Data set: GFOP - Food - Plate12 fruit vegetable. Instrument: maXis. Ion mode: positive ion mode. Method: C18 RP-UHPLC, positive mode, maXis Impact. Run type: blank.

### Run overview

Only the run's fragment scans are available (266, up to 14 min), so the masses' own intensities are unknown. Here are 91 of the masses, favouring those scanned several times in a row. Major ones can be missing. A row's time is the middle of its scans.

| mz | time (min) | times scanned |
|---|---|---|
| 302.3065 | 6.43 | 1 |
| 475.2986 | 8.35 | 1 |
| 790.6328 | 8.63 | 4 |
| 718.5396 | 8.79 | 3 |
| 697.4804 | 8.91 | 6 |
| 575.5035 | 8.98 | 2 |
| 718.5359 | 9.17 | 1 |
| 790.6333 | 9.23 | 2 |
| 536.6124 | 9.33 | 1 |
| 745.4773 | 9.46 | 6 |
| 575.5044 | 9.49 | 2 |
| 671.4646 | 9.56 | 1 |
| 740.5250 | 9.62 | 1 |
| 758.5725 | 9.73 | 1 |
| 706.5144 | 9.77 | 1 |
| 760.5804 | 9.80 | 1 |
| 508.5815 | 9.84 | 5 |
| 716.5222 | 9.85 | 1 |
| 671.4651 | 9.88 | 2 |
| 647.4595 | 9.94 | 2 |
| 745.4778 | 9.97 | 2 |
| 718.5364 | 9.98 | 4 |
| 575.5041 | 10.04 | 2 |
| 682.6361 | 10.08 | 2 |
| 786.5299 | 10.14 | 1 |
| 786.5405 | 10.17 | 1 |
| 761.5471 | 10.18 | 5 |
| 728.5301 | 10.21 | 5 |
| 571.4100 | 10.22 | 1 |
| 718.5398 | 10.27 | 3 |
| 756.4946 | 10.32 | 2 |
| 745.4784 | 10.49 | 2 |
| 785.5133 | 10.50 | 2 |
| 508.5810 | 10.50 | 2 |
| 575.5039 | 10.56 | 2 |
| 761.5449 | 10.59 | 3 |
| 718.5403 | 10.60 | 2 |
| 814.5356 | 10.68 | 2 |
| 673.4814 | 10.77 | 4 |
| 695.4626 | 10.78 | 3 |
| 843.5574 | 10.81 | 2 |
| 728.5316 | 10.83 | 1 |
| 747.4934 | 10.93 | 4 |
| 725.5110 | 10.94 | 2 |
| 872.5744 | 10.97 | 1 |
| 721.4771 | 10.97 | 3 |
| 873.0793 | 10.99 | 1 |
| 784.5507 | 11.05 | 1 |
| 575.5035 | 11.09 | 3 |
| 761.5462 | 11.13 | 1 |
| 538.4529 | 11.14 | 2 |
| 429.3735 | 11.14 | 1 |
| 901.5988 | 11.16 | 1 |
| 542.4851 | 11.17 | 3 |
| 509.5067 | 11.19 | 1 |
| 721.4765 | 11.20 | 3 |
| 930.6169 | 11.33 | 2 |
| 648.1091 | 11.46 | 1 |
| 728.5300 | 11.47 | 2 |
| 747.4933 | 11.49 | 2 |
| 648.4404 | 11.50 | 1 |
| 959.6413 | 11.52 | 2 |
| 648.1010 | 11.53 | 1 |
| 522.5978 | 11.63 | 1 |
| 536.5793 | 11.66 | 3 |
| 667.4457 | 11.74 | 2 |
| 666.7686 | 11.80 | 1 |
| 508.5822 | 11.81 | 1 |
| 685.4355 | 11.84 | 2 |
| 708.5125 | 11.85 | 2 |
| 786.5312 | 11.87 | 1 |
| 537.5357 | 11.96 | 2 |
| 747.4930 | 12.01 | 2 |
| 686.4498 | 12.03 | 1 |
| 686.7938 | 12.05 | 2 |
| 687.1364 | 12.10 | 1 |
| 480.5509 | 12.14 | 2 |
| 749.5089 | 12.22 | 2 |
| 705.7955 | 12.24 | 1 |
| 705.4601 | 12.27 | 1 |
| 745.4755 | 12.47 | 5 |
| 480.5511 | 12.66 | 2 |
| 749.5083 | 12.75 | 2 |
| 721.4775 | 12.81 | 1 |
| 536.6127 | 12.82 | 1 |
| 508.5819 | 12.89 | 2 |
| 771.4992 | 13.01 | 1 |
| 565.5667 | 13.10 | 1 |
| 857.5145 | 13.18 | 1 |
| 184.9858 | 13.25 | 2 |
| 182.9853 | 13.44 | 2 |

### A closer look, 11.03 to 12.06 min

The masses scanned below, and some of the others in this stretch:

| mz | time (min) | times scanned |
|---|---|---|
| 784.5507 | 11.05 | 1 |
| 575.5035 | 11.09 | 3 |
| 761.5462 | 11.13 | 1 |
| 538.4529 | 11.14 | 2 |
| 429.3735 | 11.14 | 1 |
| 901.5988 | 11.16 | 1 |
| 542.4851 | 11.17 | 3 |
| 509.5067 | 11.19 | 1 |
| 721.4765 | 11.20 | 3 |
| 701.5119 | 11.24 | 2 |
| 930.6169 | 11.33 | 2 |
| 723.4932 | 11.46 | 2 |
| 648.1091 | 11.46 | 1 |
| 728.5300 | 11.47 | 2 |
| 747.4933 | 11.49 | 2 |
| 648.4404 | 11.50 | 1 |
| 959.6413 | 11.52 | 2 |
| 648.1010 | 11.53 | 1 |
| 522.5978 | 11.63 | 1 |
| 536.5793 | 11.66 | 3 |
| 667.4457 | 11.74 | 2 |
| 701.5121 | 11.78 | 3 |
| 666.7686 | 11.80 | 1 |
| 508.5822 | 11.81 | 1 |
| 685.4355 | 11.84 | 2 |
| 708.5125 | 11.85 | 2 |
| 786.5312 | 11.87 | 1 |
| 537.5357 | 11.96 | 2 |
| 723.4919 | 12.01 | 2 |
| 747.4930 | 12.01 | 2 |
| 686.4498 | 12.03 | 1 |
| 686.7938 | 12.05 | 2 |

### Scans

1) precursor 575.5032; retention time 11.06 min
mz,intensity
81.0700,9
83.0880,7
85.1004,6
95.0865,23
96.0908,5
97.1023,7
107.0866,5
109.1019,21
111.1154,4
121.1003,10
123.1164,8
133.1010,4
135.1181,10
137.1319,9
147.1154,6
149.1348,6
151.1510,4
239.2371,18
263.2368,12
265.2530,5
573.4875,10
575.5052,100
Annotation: Tentative composition C37H67O4+. Confidence 0.56.
Peaks: m/z 81.0700 C6H9+ | m/z 85.1004 C6H13+ | m/z 95.0865 C7H11+ | m/z 109.1019 C8H13+ | m/z 121.1003 C9H13+ | m/z 123.1164 C9H15+ | m/z 133.1010 C10H13+ | m/z 137.1319 C10H17+ | m/z 239.2371 C16H31O+ | m/z 265.2530 C18H33O+

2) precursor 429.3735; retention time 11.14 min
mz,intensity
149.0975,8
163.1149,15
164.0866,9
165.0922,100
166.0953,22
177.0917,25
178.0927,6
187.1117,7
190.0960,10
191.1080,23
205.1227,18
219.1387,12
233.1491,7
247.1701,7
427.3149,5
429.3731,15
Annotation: Composition C29H49O2+; not identified further. This scan alone may not settle the call.

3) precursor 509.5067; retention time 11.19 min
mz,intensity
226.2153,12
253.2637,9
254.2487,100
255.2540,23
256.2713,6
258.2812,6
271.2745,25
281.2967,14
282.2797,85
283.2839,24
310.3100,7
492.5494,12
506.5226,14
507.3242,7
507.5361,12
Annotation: Ion C32H65N2O2+, likely [M+H]+ of C32H64N2O2; structure open. Confidence 0.93. Class: Fatty Acyls.
Structure candidates for C32H64N2O2 [M+H]+, most likely first: N-[2-(tetradecanoylamino)ethyl]hexadecanamide, CCCCCCCCCCCCCCCC(=O)NCCNC(=O)CCCCCCCCCCCCC, p=0.50 | something else, p=0.50
Peaks: m/z 226.2153 C14H28NO+ | m/z 253.2637 C16H33N2+ | m/z 254.2487 C16H32NO+ | m/z 271.2745 C16H35N2O+ | m/z 281.2967 C18H37N2+ | m/z 282.2797 C18H36NO+ | m/z 310.3100 C20H40NO+

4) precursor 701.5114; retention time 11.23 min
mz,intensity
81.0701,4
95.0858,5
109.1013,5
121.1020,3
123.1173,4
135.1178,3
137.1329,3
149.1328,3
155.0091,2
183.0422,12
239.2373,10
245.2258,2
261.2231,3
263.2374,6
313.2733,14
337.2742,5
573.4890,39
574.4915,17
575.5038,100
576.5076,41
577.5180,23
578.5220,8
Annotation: Tentatively 1-palmitoyl-2-linoleoyl-glycero-3-phosphoethanol, CCCCCC=CCC=CCCCCCCCC(=O)OC(COC(=O)CCCCCCCCCCCCCCC)COP(=O)(O)OCC or a related isomer (C39H73O8P, [M+H]+). Confidence 0.55.
Peaks: m/z 95.0858 C7H11+ | m/z 109.1013 C8H13+ | m/z 123.1173 C9H15+ | m/z 183.0422 C5H12O5P+ | m/z 239.2373 C16H31O+ | m/z 313.2733 C19H37O3+ | m/z 337.2742 C21H37O3+ | m/z 573.4890 C37H65O4+ | m/z 577.5180 C37H69O4+

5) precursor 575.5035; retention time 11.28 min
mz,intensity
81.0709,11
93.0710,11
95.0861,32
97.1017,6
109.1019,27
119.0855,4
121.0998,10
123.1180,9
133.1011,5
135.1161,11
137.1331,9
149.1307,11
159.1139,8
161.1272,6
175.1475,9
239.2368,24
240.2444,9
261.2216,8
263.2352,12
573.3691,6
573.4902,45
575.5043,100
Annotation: Tentative composition C37H67O4+. Confidence 0.56.
Peaks: m/z 81.0709 C6H9+ | m/z 95.0861 C7H11+ | m/z 97.1017 C7H13+ | m/z 109.1019 C8H13+ | m/z 119.0855 C9H11+ | m/z 133.1011 C10H13+ | m/z 135.1161 C10H15+ | m/z 137.1331 C10H17+ | m/z 175.1475 C13H19+ | m/z 239.2368 C16H31O+ | m/z 261.2216 C18H29O+

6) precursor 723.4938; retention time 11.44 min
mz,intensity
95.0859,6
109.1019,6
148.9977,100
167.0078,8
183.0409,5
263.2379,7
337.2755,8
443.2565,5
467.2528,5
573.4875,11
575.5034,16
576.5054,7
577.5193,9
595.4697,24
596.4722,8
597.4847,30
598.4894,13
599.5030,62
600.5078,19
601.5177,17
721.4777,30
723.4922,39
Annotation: Tentatively 1-palmitoyl-2-linoleoyl-glycero-3-phosphoethanol, CCCCCC=CCC=CCCCCCCCC(=O)OC(COC(=O)CCCCCCCCCCCCCCC)COP(=O)(O)OCC or a related isomer (C39H73O8P, [M+Na]+). Confidence 0.58.
Peaks: m/z 95.0859 C7H11+ | m/z 109.1019 C8H13+ | m/z 148.9977 C2H7NaO4P+ | m/z 167.0078 C2H9NaO5P+ | m/z 337.2755 C21H37O3+ | m/z 443.2565 C23H40O6P+ | m/z 467.2528 C23H41NaO6P+ | m/z 599.5030 C37H68NaO4+ | m/z 601.5177 C37H70NaO4+ | m/z 723.4922 C39H73NaO8P+ (precursor)

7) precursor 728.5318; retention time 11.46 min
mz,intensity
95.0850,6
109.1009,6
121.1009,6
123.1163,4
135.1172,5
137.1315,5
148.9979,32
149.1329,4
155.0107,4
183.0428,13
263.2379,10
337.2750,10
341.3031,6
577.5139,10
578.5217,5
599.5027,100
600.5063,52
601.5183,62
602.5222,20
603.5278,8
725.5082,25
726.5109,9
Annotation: Small ions: 121.1009 C9H13+, 109.1009 C8H13+, 95.0850 C7H11+.

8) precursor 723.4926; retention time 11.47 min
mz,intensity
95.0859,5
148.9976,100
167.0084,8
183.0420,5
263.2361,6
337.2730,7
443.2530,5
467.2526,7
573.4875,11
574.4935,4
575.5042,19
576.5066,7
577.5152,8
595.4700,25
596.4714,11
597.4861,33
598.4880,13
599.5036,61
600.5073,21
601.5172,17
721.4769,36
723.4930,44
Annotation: Tentatively 1-palmitoyl-2-linoleoyl-glycero-3-phosphoethanol, CCCCCC=CCC=CCCCCCCCC(=O)OC(COC(=O)CCCCCCCCCCCCCCC)COP(=O)(O)OCC or a related isomer (C39H73O8P, [M+Na]+). Confidence 0.58.
Peaks: m/z 95.0859 C7H11+ | m/z 148.9976 C2H7NaO4P+ | m/z 167.0084 C2H9NaO5P+ | m/z 467.2526 C23H41NaO6P+ | m/z 599.5036 C37H68NaO4+ | m/z 601.5172 C37H70NaO4+ | m/z 723.4930 C39H73NaO8P+ (precursor)

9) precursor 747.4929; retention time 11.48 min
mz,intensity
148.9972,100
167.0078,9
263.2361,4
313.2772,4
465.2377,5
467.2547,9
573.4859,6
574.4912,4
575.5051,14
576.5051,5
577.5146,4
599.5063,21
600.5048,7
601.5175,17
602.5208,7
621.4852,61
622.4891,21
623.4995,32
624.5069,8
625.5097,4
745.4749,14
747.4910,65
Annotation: Tentatively CCCCCC=CCC=CCCCCCCCC(=O)OCC(COP(=O)(O)OCC)OC(=O)CCCCCCCC=CCC=CCCCCC or a related isomer (C41H73O8P, [M+Na]+). Confidence 0.51. Class: Glycerophospholipids.
Peaks: m/z 148.9972 C2H7NaO4P+ | m/z 167.0078 C2H9NaO5P+ | m/z 599.5063 C39H67O4+ | m/z 623.4995 C39H68NaO4+ | m/z 747.4910 C41H73NaO8P+ (precursor)

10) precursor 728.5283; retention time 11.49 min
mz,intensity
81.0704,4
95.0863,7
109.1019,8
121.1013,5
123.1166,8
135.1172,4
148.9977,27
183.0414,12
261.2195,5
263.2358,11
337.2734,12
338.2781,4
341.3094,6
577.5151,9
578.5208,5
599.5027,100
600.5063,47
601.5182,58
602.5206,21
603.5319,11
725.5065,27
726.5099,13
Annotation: Formula candidates: C38H75NNaO10+, score 0.10. Small ions: 123.1166 C9H15+, 109.1019 C8H13+, 95.0863 C7H11+.

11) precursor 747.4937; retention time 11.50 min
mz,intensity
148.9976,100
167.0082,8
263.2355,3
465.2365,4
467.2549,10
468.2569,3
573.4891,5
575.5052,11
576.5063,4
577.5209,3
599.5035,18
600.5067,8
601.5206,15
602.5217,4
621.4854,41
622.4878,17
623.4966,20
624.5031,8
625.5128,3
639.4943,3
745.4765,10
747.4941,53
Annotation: Tentatively CCCCCC=CCC=CCCCCCCCC(=O)OCC(COP(=O)(O)OCC)OC(=O)CCCCCCCC=CCC=CCCCCC or a related isomer (C41H73O8P, [M+Na]+). Confidence 0.51. Class: Glycerophospholipids.
Peaks: m/z 148.9976 C2H7NaO4P+ | m/z 167.0082 C2H9NaO5P+ | m/z 465.2365 C23H39NaO6P+ | m/z 747.4941 C41H73NaO8P+ (precursor)

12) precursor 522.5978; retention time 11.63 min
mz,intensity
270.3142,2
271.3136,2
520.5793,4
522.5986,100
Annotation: Composition C36H76N+; not identified further.

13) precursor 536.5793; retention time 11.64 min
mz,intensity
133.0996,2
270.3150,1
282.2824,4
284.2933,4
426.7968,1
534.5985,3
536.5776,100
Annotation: Composition C36H74NO+; not identified further. This scan alone may not settle the call.

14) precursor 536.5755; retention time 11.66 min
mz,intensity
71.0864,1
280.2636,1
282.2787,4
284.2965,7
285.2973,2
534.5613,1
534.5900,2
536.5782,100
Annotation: Tentative composition C36H74NO+. Confidence 0.54.
Structure candidates for C36H73NO [M+H]+, most likely first: N-octadecyloctadecanamide, CCCCCCCCCCCCCCCCCCNC(=O)CCCCCCCCCCCCCCCCC, p=0.12 | something else, p=0.88
Peaks: m/z 71.0864 C5H11+ | m/z 282.2787 C18H36NO+ | m/z 284.2965 C18H38NO+ | m/z 536.5782 C36H74NO+ (precursor)

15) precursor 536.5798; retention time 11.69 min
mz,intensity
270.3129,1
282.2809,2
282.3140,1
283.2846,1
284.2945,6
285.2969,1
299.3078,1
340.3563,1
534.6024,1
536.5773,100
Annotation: Tentatively N-octadecyloctadecanamide, CCCCCCCCCCCCCCCCCCNC(=O)CCCCCCCCCCCCCCCCC or a related isomer (C36H73NO, [M+H]+). Confidence 0.66.
Peaks: m/z 282.2809 C18H36NO+ | m/z 282.3140 C19H40N+ | m/z 284.2945 C18H38NO+ | m/z 340.3563 C22H46NO+ | m/z 536.5773 C36H74NO+ (precursor)

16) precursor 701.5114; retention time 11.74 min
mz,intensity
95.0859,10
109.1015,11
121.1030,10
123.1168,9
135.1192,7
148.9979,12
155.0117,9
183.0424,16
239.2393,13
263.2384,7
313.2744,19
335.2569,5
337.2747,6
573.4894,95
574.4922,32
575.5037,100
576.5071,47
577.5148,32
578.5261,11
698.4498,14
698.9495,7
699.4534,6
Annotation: Tentatively 1-palmitoyl-2-linoleoyl-glycero-3-phosphoethanol, CCCCCC=CCC=CCCCCCCCC(=O)OC(COC(=O)CCCCCCCCCCCCCCC)COP(=O)(O)OCC or a related isomer (C39H73O8P, [M+H]+). Confidence 0.54. Class: Glycerophospholipids.
Peaks: m/z 95.0859 C7H11+ | m/z 109.1015 C8H13+ | m/z 123.1168 C9H15+ | m/z 183.0424 C5H12O5P+ | m/z 313.2744 C19H37O3+ | m/z 335.2569 C21H35O3+ | m/z 337.2747 C21H37O3+ | m/z 573.4894 C37H65O4+

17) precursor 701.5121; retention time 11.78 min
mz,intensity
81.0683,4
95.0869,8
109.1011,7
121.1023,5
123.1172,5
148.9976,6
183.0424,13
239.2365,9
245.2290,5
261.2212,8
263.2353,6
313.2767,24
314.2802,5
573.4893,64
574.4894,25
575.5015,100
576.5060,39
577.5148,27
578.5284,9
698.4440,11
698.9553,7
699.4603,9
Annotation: Tentatively 1-palmitoyl-2-linoleoyl-glycero-3-phosphoethanol, CCCCCC=CCC=CCCCCCCCC(=O)OC(COC(=O)CCCCCCCCCCCCCCC)COP(=O)(O)OCC or a related isomer (C39H73O8P, [M+H]+). Confidence 0.54.
Peaks: m/z 109.1011 C8H13+ | m/z 123.1172 C9H15+ | m/z 183.0424 C5H12O5P+ | m/z 239.2365 C16H31O+ | m/z 261.2212 C18H29O+ | m/z 573.4893 C37H65O4+

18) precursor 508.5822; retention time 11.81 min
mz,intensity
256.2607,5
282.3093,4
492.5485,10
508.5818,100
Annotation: Composition C35H74N+; not identified further. Confidence 0.95. Class: Organonitrogen compounds.
Structure candidates, most likely first: heptadecyl-hexadecyl-dimethylazanium, CCCCCCCCCCCCCCCCC[N+](C)(C)CCCCCCCCCCCCCCCC as [M]+, p=0.05 | triheptyl(tetradecyl)azanium, CCCCCCCCCCCCCC[N+](CCCCCCC)(CCCCCCC)CCCCCCC as [M]+, p=0.04 | pentatriacontan-18-amine, CCCCCCCCCCCCCCCCCC(N)CCCCCCCCCCCCCCCCC as [M+H]+, p=0.03 | something else, p=0.88
Peaks: m/z 492.5485 C34H70N+ (loss of CH4) | m/z 508.5818 C35H74N+ (precursor)

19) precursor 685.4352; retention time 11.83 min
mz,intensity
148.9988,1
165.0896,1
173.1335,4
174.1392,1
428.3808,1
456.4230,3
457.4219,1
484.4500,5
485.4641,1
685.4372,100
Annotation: Composition C42H63NaO4P+; not identified further. This ion alone may not settle the call.

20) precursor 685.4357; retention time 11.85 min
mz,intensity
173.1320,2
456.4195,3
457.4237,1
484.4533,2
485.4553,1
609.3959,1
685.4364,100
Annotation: Tentative composition C42H63NaO4P+. This ion alone may not settle the call.

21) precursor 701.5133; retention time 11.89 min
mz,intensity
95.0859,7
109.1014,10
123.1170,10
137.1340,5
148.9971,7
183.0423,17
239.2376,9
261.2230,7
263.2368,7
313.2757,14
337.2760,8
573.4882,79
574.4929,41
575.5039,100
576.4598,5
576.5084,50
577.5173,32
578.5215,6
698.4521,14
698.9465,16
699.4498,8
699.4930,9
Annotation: Tentatively 1-palmitoyl-2-linoleoyl-glycero-3-phosphoethanol, CCCCCC=CCC=CCCCCCCCC(=O)OC(COC(=O)CCCCCCCCCCCCCCC)COP(=O)(O)OCC or a related isomer (C39H73O8P, [M+H]+). Confidence 0.54. Class: Glycerophospholipids.
Peaks: m/z 95.0859 C7H11+ | m/z 109.1014 C8H13+ | m/z 123.1170 C9H15+ | m/z 183.0423 C5H12O5P+ | m/z 239.2376 C16H31O+ | m/z 261.2230 C18H29O+ | m/z 313.2757 C19H37O3+ | m/z 573.4882 C37H65O4+ | m/z 574.4929 C37H66O4+• | m/z 577.5173 C37H69O4+

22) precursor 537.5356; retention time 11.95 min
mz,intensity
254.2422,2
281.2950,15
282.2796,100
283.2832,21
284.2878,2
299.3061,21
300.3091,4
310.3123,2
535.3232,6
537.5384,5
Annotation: Tentatively N-[2-(hexadecanoylamino)ethyl]hexadecanamide, CCCCCCCCCCCCCCCC(=O)NCCNC(=O)CCCCCCCCCCCCCCC or a related isomer (C34H68N2O2, [M+H]+). Confidence 0.68. Class: Fatty Acyls.
Peaks: m/z 281.2950 C18H37N2+ | m/z 282.2796 C18H36NO+ | m/z 299.3061 C18H39N2O+ | m/z 537.5384 C34H69N2O2+ (precursor)

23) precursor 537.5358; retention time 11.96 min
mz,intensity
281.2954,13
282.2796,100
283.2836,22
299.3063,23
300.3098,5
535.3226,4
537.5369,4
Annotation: Tentatively N-[2-(hexadecanoylamino)ethyl]hexadecanamide, CCCCCCCCCCCCCCCC(=O)NCCNC(=O)CCCCCCCCCCCCCCC or a related isomer (C34H68N2O2, [M+H]+). Confidence 0.68. Class: Fatty Acyls.
Peaks: m/z 281.2954 C18H37N2+ | m/z 282.2796 C18H36NO+ | m/z 299.3063 C18H39N2O+ | m/z 537.5369 C34H69N2O2+ (precursor)

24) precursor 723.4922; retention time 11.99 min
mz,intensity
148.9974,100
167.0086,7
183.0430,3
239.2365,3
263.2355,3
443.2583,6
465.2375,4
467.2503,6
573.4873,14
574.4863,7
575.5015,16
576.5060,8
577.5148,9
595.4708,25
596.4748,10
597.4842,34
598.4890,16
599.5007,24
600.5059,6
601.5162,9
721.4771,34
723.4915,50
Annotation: Tentatively 1-palmitoyl-2-linoleoyl-glycero-3-phosphoethanol, CCCCCC=CCC=CCCCCCCCC(=O)OC(COC(=O)CCCCCCCCCCCCCCC)COP(=O)(O)OCC or a related isomer (C39H73O8P, [M+Na]+). Confidence 0.53. Class: Glycerophospholipids. This ion alone may not settle the call.
Peaks: m/z 148.9974 C2H7NaO4P+ | m/z 167.0086 C2H9NaO5P+ | m/z 443.2583 C23H40O6P+ | m/z 465.2375 C23H39NaO6P+ | m/z 467.2503 C23H41NaO6P+ | m/z 577.5148 C35H70NaO4+ | m/z 599.5007 C37H68NaO4+ | m/z 601.5162 C37H70NaO4+ | m/z 723.4915 C39H73NaO8P+ (precursor)

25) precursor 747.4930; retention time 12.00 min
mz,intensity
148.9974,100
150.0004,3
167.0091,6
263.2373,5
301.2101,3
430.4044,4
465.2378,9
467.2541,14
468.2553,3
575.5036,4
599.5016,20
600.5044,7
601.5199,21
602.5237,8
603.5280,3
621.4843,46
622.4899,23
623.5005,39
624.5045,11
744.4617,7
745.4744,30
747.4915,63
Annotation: Tentatively CCCCCC=CCC=CCCCCCCCC(=O)OCC(COP(=O)(O)OCC)OC(=O)CCCCCCCC=CCC=CCCCCC or a related isomer (C41H73O8P, [M+Na]+). Confidence 0.51. Class: Glycerophospholipids.
Peaks: m/z 148.9974 C2H7NaO4P+ | m/z 167.0091 C2H9NaO5P+ | m/z 623.5005 C39H68NaO4+ | m/z 747.4915 C41H73NaO8P+ (precursor)

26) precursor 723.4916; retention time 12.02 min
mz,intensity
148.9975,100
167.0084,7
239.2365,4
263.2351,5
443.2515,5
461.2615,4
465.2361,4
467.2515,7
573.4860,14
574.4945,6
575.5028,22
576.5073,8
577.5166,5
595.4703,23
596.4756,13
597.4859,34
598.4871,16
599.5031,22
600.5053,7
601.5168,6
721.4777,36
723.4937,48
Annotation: Ion C39H73NaO8P+, likely [M+Na]+ of C39H73O8P; structure open. This ion alone may not settle the call. Confidence 0.74.
Peaks: m/z 148.9975 C2H7NaO4P+ | m/z 167.0084 C2H9NaO5P+ | m/z 443.2515 C21H41NaO6P+ | m/z 467.2515 C23H41NaO6P+ | m/z 599.5031 C37H68NaO4+ | m/z 601.5168 C37H70NaO4+ | m/z 723.4937 C39H73NaO8P+ (precursor)

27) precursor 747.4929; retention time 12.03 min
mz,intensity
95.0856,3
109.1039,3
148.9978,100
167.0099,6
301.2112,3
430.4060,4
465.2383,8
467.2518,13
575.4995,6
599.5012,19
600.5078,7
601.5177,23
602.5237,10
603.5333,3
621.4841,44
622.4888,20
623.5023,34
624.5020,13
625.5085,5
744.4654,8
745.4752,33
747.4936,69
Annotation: Tentatively CCCCCC=CCC=CCCCCCCCC(=O)OCC(COP(=O)(O)OCC)OC(=O)CCCCCCCC=CCC=CCCCCC or a related isomer (C41H73O8P, [M+Na]+). Confidence 0.50. Class: Glycerophospholipids.
Peaks: m/z 148.9978 C2H7NaO4P+ | m/z 467.2518 C23H41NaO6P+ | m/z 623.5023 C39H68NaO4+ | m/z 747.4936 C41H73NaO8P+ (precursor)

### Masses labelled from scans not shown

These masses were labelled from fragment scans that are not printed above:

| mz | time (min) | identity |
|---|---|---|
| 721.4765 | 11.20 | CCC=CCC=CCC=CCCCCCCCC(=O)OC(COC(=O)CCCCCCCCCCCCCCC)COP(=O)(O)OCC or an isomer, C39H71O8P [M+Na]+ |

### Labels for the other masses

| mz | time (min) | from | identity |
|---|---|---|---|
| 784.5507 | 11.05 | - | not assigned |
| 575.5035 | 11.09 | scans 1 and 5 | tentatively C37H67O4+ |
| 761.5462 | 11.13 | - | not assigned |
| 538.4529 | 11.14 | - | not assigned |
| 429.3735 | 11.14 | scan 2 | probably C29H49O2+ |
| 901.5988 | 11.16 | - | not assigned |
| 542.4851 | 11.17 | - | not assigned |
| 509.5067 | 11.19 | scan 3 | probably C32H64N2O2 [M+H]+ |
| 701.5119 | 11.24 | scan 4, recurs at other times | tentatively 1-palmitoyl-2-linoleoyl-glycero-3-phosphoethanol or an isomer, C39H73O8P [M+H]+ (perhaps background, or a peak's tail) |
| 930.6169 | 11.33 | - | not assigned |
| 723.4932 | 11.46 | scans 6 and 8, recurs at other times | tentatively 1-palmitoyl-2-linoleoyl-glycero-3-phosphoethanol or an isomer, C39H73O8P [M+Na]+ (perhaps background, or a peak's tail) |
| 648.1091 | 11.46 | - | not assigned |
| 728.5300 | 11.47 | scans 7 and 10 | not assigned |
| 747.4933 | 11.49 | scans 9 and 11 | tentatively CCCCCC=CCC=CCCCCCCCC(=O)OCC(COP(=O)(O)OCC)OC(=O)CCCCCCCC=CCC=CCCCCC or an isomer, C41H73O8P [M+Na]+ |
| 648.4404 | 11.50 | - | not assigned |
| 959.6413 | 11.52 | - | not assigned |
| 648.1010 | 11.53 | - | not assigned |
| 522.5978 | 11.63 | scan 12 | probably C36H76N+ |
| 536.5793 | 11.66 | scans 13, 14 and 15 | tentatively N-octadecyloctadecanamide or an isomer, C36H73NO [M+H]+, usually a lab contaminant |
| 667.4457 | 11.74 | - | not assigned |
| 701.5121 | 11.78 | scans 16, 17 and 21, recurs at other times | tentatively 1-palmitoyl-2-linoleoyl-glycero-3-phosphoethanol or an isomer, C39H73O8P [M+H]+ (perhaps background, or a peak's tail) |
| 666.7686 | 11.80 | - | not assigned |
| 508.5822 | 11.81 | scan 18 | C35H74N+ |
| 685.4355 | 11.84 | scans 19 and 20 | probably C42H63NaO4P+ |
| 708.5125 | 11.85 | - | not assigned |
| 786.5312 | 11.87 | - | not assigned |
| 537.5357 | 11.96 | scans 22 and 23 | tentatively N-[2-(hexadecanoylamino)ethyl]hexadecanamide or an isomer, C34H68N2O2 [M+H]+, usually a lab contaminant |
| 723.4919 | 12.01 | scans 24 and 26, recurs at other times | tentatively 1-palmitoyl-2-linoleoyl-glycero-3-phosphoethanol or an isomer, C39H73O8P [M+Na]+ (perhaps background, or a peak's tail) |
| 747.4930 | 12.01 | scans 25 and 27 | tentatively CCCCCC=CCC=CCCCCCCCC(=O)OCC(COP(=O)(O)OCC)OC(=O)CCCCCCCC=CCC=CCCCCC or an isomer, C41H73O8P [M+Na]+ |
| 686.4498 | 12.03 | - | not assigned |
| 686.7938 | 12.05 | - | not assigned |